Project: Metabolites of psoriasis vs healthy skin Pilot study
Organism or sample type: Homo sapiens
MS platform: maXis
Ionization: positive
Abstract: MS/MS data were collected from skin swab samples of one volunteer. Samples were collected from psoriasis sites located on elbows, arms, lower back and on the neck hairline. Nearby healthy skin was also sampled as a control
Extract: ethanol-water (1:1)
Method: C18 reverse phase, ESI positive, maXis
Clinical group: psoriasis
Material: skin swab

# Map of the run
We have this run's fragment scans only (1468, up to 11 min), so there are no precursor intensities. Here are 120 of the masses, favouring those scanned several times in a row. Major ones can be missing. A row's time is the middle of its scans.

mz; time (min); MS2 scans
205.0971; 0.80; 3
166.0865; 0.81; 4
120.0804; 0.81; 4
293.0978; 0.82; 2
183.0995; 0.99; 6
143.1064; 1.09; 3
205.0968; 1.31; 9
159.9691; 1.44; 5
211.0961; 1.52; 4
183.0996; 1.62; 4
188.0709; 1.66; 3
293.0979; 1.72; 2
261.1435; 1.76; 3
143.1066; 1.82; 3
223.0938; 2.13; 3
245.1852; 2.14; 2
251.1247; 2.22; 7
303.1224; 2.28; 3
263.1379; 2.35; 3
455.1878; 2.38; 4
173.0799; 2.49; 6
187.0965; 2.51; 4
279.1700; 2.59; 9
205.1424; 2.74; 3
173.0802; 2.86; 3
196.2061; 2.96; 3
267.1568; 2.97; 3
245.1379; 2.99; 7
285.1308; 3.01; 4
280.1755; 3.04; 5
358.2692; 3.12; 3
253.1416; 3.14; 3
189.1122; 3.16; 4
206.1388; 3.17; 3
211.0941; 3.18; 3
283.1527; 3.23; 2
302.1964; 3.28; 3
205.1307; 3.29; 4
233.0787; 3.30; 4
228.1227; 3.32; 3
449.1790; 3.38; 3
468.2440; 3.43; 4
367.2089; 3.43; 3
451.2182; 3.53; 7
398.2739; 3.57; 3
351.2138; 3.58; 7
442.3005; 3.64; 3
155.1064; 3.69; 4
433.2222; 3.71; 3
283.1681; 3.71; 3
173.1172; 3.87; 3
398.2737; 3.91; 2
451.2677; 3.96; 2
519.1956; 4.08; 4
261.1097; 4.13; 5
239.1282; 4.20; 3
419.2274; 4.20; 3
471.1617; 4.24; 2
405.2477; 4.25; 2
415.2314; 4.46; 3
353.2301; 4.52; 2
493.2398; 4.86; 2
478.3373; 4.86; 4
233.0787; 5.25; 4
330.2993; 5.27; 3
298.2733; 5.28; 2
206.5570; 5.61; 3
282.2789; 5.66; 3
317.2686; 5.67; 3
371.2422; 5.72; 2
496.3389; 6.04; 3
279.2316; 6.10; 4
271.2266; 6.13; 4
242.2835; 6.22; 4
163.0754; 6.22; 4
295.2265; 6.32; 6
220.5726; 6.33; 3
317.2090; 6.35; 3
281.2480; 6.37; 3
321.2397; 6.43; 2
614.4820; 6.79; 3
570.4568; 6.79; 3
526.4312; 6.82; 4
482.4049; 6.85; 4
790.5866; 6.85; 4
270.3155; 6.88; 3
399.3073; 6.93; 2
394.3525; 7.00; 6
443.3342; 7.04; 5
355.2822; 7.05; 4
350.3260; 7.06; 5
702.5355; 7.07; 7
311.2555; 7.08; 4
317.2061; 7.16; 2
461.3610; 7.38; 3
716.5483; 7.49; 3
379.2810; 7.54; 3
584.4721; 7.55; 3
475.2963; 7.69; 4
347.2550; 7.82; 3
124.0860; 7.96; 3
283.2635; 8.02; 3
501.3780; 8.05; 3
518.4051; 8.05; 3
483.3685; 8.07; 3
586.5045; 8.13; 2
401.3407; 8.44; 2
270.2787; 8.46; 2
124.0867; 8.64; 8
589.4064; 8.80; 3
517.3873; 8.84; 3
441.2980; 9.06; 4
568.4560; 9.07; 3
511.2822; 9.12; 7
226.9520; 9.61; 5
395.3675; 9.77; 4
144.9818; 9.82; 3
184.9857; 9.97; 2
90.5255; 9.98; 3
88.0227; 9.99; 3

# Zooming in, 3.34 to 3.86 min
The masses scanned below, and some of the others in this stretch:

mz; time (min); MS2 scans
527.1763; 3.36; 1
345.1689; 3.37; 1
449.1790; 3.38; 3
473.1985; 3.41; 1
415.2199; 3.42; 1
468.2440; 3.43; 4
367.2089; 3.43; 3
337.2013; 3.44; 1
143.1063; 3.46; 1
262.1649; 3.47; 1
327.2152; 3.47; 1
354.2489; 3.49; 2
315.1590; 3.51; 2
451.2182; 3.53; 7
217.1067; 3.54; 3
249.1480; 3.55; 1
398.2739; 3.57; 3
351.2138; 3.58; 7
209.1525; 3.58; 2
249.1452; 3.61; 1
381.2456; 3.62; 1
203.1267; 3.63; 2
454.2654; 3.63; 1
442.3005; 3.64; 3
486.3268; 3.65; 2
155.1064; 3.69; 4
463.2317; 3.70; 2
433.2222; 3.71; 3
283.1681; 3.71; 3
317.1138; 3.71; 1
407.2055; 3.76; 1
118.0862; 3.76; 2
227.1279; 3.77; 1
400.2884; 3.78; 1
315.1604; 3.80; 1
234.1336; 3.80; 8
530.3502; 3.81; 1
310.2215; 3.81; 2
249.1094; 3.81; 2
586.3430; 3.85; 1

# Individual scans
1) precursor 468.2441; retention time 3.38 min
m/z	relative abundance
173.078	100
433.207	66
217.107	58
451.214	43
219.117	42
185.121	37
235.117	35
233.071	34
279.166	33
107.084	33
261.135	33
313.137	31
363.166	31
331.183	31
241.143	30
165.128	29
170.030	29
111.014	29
Mass differences fit H2O + NH3 to 433.207. By mass alone: 165.128 C11H17O+. No confident formula. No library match.

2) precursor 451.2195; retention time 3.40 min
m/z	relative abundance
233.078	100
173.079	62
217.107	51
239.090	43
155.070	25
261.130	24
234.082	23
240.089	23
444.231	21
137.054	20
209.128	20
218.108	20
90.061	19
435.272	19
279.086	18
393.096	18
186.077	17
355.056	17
By mass alone: 155.070 C8H11O3+. No confident formula. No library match.

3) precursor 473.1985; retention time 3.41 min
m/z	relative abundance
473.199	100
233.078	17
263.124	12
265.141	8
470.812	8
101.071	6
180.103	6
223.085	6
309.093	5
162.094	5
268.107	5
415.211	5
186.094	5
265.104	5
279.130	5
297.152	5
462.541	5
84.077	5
By mass alone: 101.071 C4H9N2O+. No confident formula. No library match.

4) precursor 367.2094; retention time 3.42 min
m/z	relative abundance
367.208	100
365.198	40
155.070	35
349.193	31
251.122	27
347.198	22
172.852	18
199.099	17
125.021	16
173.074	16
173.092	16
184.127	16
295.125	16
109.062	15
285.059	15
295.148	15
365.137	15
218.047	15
Best ion formula, uncertain: C18H32NaO6+. This spectrum alone may not be enough to confirm it.

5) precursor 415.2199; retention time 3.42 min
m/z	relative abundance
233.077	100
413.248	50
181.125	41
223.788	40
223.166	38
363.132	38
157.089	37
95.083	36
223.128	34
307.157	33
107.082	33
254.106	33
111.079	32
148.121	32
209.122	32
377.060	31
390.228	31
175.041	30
No confident formula. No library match.

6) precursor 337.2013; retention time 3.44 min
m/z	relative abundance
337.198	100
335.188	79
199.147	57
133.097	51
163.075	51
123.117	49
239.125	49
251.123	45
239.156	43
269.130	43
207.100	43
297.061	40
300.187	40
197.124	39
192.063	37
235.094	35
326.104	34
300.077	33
By mass alone: 133.097 C5H13N2O2+, 123.117 C9H15+. No confident formula. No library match.

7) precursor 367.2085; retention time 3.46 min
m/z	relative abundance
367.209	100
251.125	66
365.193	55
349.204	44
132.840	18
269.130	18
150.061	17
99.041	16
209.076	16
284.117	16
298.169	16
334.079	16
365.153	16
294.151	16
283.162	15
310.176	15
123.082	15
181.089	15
No confident formula. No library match.

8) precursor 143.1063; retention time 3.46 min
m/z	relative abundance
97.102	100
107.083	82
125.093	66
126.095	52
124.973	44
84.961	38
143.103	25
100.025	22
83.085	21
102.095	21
The ion is C8H15O2+. This scan alone may not settle the call.

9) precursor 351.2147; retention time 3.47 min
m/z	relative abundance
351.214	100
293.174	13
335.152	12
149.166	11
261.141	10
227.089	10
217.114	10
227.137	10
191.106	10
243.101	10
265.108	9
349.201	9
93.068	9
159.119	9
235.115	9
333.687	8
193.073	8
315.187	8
Best ion formula, uncertain: C18H32NaO5+. This spectrum alone may not be enough to confirm it.

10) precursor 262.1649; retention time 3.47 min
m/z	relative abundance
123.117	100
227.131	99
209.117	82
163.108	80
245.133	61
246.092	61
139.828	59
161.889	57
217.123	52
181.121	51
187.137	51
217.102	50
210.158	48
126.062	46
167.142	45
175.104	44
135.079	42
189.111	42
Best ion formula, uncertain: C12H24NO5+. Some main peaks are unassigned, so the spectrum may be mixed.

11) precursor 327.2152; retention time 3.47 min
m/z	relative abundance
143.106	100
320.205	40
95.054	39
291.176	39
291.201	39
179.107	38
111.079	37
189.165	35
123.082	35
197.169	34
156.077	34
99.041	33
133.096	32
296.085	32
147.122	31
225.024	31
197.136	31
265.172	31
Best ion formula, uncertain: C18H31O5+. This scan alone may not settle the call. Some main peaks are unassigned, so the spectrum may be mixed.

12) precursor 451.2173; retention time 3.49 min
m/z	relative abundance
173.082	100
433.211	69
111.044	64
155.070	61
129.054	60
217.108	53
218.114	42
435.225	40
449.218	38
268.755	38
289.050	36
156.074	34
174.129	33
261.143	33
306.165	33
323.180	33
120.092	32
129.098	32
Best ion formula, uncertain: C20H35O11+.

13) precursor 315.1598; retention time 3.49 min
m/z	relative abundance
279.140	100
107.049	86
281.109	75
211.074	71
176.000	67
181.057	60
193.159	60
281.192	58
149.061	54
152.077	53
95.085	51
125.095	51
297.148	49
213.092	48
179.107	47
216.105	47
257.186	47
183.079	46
C19H23O4+; most likely C19H22O4 as [M+H]+. No structure assigned. Some main peaks are unassigned, so the spectrum may be mixed.

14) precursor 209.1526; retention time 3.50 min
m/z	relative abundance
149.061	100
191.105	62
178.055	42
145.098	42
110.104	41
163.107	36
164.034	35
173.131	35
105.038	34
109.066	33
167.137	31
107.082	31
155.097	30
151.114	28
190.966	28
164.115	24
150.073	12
Mass differences fit 2 H2O to 173.131. No confident formula. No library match.

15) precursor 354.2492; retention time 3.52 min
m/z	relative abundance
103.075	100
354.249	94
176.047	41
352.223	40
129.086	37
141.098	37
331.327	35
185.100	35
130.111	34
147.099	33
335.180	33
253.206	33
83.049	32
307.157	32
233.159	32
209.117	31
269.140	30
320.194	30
No confident formula. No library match.

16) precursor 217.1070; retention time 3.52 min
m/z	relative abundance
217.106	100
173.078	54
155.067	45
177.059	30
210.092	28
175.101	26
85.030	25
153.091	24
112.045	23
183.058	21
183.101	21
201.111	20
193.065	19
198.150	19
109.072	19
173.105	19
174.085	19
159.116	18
Best ion formula, uncertain: C9H14N4NaO+. This scan alone may not settle the call. Some main peaks are unassigned, so the spectrum may be mixed.

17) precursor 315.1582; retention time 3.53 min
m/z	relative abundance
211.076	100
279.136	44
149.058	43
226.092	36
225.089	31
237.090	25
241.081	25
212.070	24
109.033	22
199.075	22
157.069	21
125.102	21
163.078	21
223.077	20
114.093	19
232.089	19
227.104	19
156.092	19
The ion is C19H23O4+. This scan alone may not settle the call. Some main peaks are unassigned, so the spectrum may be mixed.

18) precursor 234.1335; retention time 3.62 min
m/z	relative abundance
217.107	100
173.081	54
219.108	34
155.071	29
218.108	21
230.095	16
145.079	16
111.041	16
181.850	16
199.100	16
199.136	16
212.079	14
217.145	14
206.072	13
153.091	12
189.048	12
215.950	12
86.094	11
The ion is C10H20NO5+.

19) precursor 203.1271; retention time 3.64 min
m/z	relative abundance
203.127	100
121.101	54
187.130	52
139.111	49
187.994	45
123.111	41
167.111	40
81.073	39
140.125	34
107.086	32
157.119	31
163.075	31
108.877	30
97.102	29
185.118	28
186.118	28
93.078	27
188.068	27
The ion is C10H19O4+. This scan alone may not settle the call. Some main peaks are unassigned, so the spectrum may be mixed.

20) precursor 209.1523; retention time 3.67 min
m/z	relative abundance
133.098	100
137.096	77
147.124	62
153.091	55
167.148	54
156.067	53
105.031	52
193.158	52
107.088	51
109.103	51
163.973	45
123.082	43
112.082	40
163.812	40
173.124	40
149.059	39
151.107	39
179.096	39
By mass alone: 153.091 C9H13O2+, 137.096 C9H13O+. No confident formula. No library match.

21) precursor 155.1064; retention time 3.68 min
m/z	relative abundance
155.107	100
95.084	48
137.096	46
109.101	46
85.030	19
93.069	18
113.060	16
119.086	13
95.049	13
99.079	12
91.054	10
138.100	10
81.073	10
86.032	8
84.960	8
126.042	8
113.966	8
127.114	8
The ion is C9H15O2+. This scan alone may not settle the call.

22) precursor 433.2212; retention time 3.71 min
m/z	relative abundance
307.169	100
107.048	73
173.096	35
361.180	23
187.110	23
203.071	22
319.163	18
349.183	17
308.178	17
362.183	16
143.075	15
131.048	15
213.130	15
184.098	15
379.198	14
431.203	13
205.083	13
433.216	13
Best ion formula, uncertain: C24H33O7+. This scan alone may not settle the call.

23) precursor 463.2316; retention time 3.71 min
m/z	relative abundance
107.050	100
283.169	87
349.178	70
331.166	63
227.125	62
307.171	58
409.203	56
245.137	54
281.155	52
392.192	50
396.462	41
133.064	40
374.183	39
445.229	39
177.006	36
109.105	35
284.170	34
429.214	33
Best ion formula, uncertain: C25H35O8+. This scan alone may not settle the call. Some main peaks are unassigned, so the spectrum may be mixed.

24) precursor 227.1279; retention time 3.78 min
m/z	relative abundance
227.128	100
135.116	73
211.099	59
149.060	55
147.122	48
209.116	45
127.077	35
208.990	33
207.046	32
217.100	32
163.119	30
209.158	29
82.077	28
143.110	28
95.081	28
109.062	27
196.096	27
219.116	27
Best ion formula, uncertain: C12H19O4+. Some main peaks are unassigned, so the spectrum may be mixed.

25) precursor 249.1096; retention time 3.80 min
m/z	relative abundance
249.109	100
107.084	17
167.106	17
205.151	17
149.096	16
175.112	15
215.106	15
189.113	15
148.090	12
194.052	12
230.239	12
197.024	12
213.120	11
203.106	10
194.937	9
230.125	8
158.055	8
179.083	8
Best ion formula, uncertain: C12H18NaO4+. This ion alone may not settle the call.

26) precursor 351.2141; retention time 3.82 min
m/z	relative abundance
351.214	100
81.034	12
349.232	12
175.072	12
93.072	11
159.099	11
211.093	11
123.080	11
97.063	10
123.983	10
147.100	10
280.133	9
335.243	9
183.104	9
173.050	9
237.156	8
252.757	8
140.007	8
Best ion formula, uncertain: C18H32NaO5+. This ion alone may not settle the call.

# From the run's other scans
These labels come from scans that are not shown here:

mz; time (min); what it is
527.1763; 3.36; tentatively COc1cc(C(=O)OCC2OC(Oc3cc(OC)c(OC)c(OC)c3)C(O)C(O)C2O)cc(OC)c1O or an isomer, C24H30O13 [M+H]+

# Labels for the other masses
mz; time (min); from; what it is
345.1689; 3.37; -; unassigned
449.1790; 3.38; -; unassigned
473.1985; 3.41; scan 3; unassigned
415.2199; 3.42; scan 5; unassigned
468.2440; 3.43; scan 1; unassigned
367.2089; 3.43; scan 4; tentatively C18H32NaO6+
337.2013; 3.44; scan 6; unassigned
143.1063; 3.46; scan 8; probably C8H15O2+
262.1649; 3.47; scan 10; tentatively C12H24NO5+ (the spectrum may be mixed)
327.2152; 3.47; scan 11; tentatively C18H31O5+ (the spectrum may be mixed)
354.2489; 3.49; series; probably a PEG-type polymer or detergent, one of a series with steps of C2H4O
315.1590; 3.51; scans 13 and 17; probably C19H22O4 [M+H]+ (the spectrum may be mixed)
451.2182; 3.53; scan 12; tentatively C20H35O11+
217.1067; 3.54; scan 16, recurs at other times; tentatively C9H14N4NaO+ (the spectrum may be mixed) (perhaps background, or a peak's tail)
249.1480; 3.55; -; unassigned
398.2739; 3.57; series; probably a PEG-type polymer or detergent, one of a series with steps of C2H4O
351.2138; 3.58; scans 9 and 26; tentatively C18H32NaO5+
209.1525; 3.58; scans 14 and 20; unassigned
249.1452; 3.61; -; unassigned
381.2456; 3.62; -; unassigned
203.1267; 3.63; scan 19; probably C10H19O4+ (the spectrum may be mixed)
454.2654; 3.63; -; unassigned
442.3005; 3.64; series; probably a PEG-type polymer or detergent, one of a series with steps of C2H4O
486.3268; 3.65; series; probably a PEG-type polymer or detergent, one of a series with steps of C2H4O
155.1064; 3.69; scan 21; probably C9H15O2+
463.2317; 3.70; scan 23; tentatively C25H35O8+ (the spectrum may be mixed)
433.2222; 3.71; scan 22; tentatively C24H33O7+
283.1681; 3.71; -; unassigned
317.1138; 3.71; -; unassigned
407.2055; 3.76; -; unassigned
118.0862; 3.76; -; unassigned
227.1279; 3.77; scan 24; tentatively C12H19O4+ (the spectrum may be mixed)
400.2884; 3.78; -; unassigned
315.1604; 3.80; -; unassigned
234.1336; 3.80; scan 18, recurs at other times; probably C10H20NO5+ (perhaps background, or a peak's tail)
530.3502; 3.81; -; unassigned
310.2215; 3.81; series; probably a PEG-type polymer or detergent, one of a series with steps of C2H4O
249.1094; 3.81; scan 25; tentatively C12H18NaO4+
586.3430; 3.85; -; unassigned